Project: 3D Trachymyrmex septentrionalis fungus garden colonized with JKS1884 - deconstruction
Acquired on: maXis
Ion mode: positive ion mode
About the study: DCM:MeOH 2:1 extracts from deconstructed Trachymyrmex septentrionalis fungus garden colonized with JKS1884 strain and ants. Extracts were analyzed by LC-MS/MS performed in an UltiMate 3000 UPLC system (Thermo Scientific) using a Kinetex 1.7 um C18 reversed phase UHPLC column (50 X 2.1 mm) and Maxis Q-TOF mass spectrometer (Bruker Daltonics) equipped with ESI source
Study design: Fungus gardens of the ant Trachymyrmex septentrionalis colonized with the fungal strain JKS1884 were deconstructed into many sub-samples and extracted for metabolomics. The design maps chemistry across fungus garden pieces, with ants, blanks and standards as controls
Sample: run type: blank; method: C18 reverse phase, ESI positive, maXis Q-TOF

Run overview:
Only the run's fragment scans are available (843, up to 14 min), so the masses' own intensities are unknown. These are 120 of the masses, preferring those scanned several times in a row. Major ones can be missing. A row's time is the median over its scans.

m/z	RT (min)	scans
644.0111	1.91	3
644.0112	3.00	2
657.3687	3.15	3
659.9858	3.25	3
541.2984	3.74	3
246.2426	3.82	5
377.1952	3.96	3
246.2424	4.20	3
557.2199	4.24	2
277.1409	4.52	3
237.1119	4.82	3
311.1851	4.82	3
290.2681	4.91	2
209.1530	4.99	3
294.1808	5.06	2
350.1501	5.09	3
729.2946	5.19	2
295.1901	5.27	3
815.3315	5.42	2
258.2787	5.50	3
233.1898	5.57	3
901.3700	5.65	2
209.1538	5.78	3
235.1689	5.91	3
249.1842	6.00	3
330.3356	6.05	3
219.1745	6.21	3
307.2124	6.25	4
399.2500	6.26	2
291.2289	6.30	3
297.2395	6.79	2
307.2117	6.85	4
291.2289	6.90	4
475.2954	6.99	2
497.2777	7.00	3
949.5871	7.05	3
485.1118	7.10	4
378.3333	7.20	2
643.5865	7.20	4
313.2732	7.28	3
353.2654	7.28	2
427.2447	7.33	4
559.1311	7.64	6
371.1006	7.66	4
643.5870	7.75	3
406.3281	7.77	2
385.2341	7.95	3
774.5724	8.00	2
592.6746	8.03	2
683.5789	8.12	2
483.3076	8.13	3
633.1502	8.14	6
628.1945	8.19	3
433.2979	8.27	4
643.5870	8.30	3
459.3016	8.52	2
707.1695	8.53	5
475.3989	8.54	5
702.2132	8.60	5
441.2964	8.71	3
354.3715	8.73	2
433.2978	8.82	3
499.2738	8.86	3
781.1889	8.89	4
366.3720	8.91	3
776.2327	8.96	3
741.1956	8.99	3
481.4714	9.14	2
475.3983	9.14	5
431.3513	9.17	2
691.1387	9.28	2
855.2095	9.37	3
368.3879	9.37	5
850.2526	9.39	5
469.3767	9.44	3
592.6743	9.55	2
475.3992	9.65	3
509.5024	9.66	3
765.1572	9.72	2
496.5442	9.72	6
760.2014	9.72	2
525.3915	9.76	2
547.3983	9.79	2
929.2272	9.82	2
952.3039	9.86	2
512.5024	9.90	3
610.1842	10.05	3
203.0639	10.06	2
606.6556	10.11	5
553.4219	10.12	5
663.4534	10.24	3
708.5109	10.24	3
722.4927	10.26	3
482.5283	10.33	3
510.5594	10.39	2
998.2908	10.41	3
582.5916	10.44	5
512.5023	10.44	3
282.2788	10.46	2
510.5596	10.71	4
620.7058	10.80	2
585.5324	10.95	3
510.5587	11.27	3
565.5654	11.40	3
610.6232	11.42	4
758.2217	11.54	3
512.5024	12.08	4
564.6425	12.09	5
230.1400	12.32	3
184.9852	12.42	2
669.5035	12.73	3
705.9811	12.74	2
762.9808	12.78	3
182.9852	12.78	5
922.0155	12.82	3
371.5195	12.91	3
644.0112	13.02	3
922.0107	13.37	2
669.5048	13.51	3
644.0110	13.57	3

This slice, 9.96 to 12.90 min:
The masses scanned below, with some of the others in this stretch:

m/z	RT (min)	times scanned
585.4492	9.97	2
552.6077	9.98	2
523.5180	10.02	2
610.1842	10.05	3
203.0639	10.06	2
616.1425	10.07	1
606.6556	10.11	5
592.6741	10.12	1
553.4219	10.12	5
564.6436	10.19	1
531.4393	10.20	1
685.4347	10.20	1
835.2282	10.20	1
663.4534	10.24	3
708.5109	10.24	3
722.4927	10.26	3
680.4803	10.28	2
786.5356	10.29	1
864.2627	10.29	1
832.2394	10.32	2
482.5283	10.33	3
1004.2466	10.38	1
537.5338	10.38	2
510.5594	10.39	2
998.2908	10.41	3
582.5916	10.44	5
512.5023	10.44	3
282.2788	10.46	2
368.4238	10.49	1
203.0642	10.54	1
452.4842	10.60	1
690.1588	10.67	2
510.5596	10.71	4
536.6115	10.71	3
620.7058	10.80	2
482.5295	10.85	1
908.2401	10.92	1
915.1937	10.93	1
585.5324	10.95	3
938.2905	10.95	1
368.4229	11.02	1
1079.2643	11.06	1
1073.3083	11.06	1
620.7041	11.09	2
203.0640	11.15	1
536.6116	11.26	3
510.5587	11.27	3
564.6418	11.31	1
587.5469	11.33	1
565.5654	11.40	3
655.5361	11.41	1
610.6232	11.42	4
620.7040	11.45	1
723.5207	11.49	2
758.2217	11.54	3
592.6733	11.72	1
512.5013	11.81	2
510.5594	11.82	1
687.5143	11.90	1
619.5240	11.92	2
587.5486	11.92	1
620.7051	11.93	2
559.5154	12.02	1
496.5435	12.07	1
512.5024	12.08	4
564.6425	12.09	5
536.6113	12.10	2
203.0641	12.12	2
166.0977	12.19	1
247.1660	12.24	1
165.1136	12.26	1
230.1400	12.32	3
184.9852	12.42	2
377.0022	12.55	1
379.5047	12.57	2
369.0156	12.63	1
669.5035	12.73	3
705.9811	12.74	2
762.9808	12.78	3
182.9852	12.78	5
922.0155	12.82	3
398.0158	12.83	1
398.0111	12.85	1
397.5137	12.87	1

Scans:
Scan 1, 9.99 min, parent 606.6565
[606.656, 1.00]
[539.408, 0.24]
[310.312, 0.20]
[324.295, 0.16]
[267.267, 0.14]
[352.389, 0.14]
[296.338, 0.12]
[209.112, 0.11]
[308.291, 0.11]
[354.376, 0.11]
Reads as siloxane background ion. A better scan would help confirm this.

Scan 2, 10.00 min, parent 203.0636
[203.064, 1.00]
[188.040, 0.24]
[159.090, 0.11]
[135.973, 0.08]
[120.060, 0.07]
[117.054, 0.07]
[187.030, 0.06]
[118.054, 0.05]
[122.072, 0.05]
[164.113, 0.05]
Likely formula C11H10N2S ([M+H]+, ion C11H11N2S+).

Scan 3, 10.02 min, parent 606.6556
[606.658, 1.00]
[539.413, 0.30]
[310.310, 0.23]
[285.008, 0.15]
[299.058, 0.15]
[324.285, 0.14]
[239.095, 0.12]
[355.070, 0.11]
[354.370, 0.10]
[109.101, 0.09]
Reads as siloxane background ion. A better scan would help confirm this.

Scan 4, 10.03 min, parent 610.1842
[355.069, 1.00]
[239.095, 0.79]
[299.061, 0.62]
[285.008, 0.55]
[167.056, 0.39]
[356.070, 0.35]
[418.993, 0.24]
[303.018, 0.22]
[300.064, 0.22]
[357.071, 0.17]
Reads as siloxane background ion. A better scan would help confirm this.

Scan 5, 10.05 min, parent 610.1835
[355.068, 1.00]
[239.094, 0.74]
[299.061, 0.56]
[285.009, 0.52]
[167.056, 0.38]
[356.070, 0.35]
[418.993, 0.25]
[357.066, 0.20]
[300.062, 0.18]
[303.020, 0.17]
Reads as siloxane background ion.

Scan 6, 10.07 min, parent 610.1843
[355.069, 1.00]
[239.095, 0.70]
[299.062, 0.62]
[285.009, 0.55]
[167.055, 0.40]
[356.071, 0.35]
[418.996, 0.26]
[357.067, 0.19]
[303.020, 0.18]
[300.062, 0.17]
Reads as siloxane background ion. A better scan would help confirm this.

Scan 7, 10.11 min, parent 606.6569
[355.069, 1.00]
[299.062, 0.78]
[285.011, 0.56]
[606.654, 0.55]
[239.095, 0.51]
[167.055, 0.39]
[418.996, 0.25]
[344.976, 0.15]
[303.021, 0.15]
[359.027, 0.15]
Reads as siloxane background ion.

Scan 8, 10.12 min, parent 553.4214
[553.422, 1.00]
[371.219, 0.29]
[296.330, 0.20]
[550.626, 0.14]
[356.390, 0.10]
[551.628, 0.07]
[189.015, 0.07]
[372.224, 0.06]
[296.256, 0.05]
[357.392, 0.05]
Ion formula probably C34H58NaO4+.

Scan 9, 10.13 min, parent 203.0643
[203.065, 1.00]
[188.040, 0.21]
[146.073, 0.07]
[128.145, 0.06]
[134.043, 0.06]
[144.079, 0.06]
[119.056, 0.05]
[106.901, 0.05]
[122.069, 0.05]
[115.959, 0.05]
Ion formula probably C11H11N2S+. A better scan would help confirm this.

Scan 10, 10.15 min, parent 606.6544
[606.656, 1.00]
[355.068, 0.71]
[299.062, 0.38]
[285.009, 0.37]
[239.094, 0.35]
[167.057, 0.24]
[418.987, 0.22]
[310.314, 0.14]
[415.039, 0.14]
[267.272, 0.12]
Reads as siloxane background ion.

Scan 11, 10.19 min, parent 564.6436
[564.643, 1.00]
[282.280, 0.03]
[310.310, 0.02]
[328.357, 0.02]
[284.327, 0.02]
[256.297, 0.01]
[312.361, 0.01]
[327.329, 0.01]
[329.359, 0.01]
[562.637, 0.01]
Ion formula probably C39H82N+.

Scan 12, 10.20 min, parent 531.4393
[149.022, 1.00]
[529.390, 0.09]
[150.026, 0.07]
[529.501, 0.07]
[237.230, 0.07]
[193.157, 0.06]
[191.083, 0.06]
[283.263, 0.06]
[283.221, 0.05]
Ion formula probably C34H59O4+. Much of the strong signal is not assigned to this ion.

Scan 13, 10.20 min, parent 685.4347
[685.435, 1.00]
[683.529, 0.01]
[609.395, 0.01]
Ion formula probably C42H63NaO4P+. Another ion of the same compound would help confirm this.

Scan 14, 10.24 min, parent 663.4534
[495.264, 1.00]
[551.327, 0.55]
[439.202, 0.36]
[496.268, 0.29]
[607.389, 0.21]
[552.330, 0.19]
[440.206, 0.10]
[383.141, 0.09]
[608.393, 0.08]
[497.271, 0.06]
[M+H]+ of Tris(2,4-di-tert-butylphenyl)phosphate (C42H63O4P); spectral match. CC(C)(C)c1ccc(OP(=O)(Oc2ccc(C(C)(C)C)cc2C(C)(C)C)Oc2ccc(C(C)(C)C)cc2C(C)(C)C)c(C(C)(C)C)c1

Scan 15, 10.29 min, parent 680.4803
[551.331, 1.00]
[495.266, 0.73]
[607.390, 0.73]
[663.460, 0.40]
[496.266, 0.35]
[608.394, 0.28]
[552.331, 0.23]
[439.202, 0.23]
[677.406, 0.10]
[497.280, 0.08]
Appears at about the same time as scan 14, and together they fit one molecule, C42H63O4P, as [M+H]+ there and [M+NH4]+ here. [M+NH4]+ of C42H63O4P, probably Tris(2,4-di-tert-butylphenyl)phosphate, CC(C)(C)c1ccc(OP(=O)(Oc2ccc(C(C)(C)C)cc2C(C)(C)C)Oc2ccc(C(C)(C)C)cc2C(C)(C)C)c(C(C)(C)C)c1. Class: Organic phosphoric acids and derivatives.
Structure candidates for C42H63O4P [M+NH4]+, most likely first:
  Tris(2,4-di-tert-butylphenyl)phosphate, CC(C)(C)c1ccc(OP(=O)(Oc2ccc(C(C)(C)C)cc2C(C)(C)C)Oc2ccc(C(C)(C)C)cc2C(C)(C)C)c(C(C)(C)C)c1, p=0.78
  none of these, p=0.22

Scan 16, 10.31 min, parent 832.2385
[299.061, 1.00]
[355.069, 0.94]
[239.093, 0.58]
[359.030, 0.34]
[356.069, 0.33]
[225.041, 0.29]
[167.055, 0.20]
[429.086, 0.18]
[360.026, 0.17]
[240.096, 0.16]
Reads as siloxane background ion.

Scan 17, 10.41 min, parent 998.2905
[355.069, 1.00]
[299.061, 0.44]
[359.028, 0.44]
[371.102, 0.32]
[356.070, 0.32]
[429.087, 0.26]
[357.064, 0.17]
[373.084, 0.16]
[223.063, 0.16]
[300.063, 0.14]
Reads as siloxane background ion.

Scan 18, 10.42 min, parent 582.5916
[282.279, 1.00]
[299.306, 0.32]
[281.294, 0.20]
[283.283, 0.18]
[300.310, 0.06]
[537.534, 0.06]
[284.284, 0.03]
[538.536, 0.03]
[M+NH4]+ of C36H72N2O2; probably N-[2-(hexadecanoylamino)ethyl]octadecanamide, CCCCCCCCCCCCCCCCCC(=O)NCCNC(=O)CCCCCCCCCCCCCCC or a near isomer.

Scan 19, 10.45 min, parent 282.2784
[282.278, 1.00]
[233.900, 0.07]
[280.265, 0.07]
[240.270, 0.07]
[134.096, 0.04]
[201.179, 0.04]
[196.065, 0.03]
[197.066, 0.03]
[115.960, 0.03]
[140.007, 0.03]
Ion formula probably C18H36NO+.

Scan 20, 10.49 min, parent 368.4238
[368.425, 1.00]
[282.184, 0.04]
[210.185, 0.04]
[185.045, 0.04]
Ion formula probably C25H54N+.

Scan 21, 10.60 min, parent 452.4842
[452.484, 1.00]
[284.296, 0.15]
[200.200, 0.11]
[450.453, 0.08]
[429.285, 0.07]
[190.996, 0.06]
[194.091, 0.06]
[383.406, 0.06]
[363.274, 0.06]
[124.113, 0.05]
Ion formula probably C30H62NO+. A better scan would help confirm this.

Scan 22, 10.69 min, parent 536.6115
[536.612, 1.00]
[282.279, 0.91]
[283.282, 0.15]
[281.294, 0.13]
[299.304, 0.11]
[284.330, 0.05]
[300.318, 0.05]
Ion formula probably C37H78N+. Much of the strong signal is not assigned to this ion.

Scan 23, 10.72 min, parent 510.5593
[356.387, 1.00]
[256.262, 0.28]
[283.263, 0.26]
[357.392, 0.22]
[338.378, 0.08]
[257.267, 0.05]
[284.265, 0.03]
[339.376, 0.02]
Composition C34H72NO+; not identified further. A better scan would help confirm this.

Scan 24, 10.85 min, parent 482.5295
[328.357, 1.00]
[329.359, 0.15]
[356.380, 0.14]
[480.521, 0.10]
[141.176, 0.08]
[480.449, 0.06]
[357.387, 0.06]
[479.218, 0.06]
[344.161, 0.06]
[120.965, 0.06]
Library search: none. Ranked ion formulas (unconfirmed): C32H68NO+, score 0.10.

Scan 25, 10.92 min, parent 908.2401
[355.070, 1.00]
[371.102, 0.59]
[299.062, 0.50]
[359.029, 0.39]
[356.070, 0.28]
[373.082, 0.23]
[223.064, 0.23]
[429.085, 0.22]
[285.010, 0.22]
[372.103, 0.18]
Reads as siloxane background ion.

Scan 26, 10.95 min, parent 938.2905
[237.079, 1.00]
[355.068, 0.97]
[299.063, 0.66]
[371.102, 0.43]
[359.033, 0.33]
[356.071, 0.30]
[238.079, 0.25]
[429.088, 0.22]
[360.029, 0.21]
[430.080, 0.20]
Reads as siloxane background ion.

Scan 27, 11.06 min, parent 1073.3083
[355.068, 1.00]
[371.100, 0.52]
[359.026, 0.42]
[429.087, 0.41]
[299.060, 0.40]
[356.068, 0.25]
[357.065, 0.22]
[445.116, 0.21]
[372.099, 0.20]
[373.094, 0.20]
Reads as siloxane background ion.

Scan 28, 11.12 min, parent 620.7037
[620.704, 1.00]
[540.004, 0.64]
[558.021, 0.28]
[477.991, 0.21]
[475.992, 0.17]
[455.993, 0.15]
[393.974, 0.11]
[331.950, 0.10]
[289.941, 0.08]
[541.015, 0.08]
Reads as inorganic or metal-containing ion.

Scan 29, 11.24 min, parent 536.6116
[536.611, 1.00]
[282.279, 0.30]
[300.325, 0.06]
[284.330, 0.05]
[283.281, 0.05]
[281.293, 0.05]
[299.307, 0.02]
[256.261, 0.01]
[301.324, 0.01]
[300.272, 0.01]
Ion formula probably C37H78N+.

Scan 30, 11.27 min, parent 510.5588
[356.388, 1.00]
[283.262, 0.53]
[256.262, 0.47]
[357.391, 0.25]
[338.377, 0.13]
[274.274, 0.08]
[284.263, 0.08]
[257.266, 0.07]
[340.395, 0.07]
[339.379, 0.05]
Composition C34H72NO+; not identified further. A better scan would help confirm this.

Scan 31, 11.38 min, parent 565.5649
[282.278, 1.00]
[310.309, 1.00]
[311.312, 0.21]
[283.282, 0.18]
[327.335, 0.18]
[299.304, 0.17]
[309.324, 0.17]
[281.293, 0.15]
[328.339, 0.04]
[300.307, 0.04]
Ion formula probably C36H73N2O2+. This spectrum alone may not be enough to confirm it.
Structure candidates for C36H72N2O2 [M+H]+, most likely first:
  N-[2-(hexadecanoylamino)ethyl]octadecanamide, CCCCCCCCCCCCCCCCCC(=O)NCCNC(=O)CCCCCCCCCCCCCCC, p=0.11
  CCCCCCCCCCCCCCCC(=O)NCCN(CC)C(=O)CCCCCCCCCCCCCCC (in silico), p=0.05
  none of these, p=0.84

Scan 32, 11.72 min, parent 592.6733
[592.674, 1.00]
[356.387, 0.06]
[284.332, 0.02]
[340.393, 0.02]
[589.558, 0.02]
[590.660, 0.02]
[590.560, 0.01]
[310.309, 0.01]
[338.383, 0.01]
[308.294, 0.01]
Likely formula C41H86N ([M]+, ion C41H86N+).

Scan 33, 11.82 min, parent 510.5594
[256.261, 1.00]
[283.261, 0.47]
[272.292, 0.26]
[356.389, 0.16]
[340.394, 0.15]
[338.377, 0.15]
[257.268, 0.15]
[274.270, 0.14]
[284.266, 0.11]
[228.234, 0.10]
Ion formula probably C34H72NO+. A better scan would help confirm this.

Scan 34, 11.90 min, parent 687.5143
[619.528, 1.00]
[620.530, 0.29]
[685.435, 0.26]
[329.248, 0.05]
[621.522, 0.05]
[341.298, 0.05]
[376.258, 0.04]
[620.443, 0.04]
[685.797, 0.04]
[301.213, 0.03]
Reads as inorganic or metal-containing ion.

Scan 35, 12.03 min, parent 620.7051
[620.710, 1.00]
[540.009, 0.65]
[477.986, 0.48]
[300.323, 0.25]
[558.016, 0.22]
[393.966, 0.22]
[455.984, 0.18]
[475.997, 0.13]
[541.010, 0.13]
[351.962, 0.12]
Reads as inorganic or metal-containing ion.

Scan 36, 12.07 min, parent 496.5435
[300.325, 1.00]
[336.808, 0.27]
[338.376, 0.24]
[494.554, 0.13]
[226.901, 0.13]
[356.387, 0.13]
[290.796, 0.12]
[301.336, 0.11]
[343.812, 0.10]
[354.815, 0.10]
Ion formula probably C33H70NO+.

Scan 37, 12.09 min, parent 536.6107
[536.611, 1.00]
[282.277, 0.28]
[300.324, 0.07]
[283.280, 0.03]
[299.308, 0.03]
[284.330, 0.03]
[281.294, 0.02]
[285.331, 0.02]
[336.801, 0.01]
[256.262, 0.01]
Ion formula probably C37H78N+.

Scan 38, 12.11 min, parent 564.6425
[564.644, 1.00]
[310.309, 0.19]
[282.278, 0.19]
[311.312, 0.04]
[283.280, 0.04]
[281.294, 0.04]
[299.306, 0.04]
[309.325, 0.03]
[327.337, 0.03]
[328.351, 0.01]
Composition C39H82N+; not identified further. A better scan would help confirm this.

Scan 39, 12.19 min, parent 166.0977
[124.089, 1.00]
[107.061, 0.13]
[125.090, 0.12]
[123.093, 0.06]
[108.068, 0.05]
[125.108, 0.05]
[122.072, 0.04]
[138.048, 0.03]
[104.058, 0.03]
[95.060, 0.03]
Ion formula probably C8H12N3O+.

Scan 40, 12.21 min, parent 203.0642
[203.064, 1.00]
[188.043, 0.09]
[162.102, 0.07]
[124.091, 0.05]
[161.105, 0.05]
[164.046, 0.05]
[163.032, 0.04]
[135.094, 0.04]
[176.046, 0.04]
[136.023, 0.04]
Ion formula probably C11H11N2S+. This spectrum alone may not be enough to confirm it.

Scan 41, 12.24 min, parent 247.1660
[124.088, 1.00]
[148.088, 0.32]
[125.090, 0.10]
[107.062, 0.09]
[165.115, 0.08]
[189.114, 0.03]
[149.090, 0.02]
Ion formula probably C12H19N6+.

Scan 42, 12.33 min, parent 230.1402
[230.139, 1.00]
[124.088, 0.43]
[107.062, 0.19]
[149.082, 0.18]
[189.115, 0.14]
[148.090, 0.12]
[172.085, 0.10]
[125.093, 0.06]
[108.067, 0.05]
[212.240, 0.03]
Ion formula probably C12H16N5+. A better scan would help confirm this.

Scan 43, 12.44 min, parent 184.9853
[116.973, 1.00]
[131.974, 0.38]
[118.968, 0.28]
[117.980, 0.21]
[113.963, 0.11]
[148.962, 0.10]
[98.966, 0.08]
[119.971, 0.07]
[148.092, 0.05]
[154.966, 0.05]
Reads as inorganic or metal-containing ion. A better scan would help confirm this.

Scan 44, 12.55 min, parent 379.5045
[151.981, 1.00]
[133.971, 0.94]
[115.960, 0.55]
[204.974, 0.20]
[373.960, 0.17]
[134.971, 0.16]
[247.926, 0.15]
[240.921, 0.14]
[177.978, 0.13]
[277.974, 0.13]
Reads as inorganic or metal-containing ion.

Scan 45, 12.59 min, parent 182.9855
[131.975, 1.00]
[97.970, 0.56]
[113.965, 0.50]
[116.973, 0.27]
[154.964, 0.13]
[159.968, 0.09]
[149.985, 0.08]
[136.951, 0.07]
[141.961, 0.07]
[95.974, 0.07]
Reads as inorganic or metal-containing ion.

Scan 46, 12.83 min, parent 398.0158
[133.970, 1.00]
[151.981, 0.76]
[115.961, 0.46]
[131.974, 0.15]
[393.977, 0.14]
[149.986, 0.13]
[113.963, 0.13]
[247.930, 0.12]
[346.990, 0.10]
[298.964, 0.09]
Reads as inorganic or metal-containing ion.

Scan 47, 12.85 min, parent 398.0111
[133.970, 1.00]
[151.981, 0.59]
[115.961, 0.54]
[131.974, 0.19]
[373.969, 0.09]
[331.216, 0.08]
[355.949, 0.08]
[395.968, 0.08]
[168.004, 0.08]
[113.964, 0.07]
Reads as inorganic or metal-containing ion.

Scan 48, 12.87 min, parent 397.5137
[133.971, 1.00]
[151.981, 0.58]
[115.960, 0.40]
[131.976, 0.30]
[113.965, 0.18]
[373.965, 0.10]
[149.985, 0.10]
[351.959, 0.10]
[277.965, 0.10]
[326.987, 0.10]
Reads as inorganic or metal-containing ion.

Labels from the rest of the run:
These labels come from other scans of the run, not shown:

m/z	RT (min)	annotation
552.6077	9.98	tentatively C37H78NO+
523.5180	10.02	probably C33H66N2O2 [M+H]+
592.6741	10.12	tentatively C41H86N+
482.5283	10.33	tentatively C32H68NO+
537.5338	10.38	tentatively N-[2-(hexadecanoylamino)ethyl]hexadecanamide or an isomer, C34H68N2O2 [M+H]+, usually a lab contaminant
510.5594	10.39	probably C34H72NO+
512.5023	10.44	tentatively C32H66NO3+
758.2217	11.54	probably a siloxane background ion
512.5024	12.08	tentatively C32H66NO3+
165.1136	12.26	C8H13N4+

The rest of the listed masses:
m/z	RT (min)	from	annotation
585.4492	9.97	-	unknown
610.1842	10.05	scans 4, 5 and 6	probably a siloxane background ion
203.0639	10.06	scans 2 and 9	probably C11H10N2S [M+H]+
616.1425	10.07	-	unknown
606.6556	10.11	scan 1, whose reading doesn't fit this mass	unknown
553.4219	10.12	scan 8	tentatively C34H58NaO4+
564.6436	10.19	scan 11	tentatively C39H82N+
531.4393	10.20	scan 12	tentatively C34H59O4+ (the spectrum may be mixed)
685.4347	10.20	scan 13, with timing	probably [M+Na]+ of the molecule that gives 663.4534 (putatively Tris(2,4-di-tert-butylphenyl)phosphate), usually a lab contaminant
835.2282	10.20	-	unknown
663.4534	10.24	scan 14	putatively Tris(2,4-di-tert-butylphenyl)phosphate, C42H63O4P [M+H]+, usually a lab contaminant
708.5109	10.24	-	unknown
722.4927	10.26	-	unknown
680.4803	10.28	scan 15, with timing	probably [M+NH4]+ of the molecule that gives 663.4534 (putatively Tris(2,4-di-tert-butylphenyl)phosphate), usually a lab contaminant
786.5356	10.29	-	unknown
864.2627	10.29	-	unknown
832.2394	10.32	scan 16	probably a siloxane background ion
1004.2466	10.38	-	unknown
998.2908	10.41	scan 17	probably a siloxane background ion
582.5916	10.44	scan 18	likely N-[2-(hexadecanoylamino)ethyl]octadecanamide or an isomer, C36H72N2O2 [M+NH4]+, usually a lab contaminant
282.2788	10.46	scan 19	tentatively C18H36NO+
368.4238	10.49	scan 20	tentatively C25H54N+
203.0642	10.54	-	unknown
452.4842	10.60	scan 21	tentatively C30H62NO+
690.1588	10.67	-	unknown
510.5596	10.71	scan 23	probably C34H72NO+
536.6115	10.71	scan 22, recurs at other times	tentatively C37H78N+ (the spectrum may be mixed) (perhaps background, or a peak's tail)
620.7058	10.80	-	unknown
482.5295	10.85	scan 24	unknown
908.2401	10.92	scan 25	probably a siloxane background ion
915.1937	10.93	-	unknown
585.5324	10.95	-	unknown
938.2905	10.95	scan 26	probably a siloxane background ion
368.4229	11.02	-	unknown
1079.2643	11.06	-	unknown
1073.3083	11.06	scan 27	probably a siloxane background ion
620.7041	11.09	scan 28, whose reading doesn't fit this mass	unknown
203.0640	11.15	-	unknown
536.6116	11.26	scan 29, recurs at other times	tentatively C37H78N+ (perhaps background, or a peak's tail)
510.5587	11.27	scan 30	probably C34H72NO+
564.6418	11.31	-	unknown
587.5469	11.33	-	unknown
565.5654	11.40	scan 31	tentatively C36H73N2O2+
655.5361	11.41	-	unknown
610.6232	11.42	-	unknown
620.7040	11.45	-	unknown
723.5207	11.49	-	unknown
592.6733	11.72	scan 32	probably C41H86N [M]+
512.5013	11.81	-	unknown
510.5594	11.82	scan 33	tentatively C34H72NO+
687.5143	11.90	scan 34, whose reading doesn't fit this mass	unknown
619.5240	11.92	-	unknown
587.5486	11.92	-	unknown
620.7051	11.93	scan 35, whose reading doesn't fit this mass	unknown
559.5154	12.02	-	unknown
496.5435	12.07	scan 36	tentatively C33H70NO+
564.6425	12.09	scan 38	probably C39H82N+
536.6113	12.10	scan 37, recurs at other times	tentatively C37H78N+ (perhaps background, or a peak's tail)
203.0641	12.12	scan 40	tentatively C11H11N2S+
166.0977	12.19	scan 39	tentatively C8H12N3O+
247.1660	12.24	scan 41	tentatively C12H19N6+
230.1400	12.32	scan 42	tentatively C12H16N5+
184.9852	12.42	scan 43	probably an inorganic or metal-containing ion
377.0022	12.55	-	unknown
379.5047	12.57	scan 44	probably an inorganic or metal-containing ion
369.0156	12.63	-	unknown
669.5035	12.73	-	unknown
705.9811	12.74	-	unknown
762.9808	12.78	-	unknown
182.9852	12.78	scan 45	probably an inorganic or metal-containing ion
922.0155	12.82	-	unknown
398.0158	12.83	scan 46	probably an inorganic or metal-containing ion
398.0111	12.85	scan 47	probably an inorganic or metal-containing ion
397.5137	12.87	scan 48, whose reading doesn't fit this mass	unknown

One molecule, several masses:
- At 10.24 min, 3 masses probably come from one molecule, putatively Tris(2,4-di-tert-butylphenyl)phosphate (C42H63O4P), usually a lab contaminant: 663.4534 [M+H]+, 685.4347 [M+Na]+ and 680.4803 [M+NH4]+.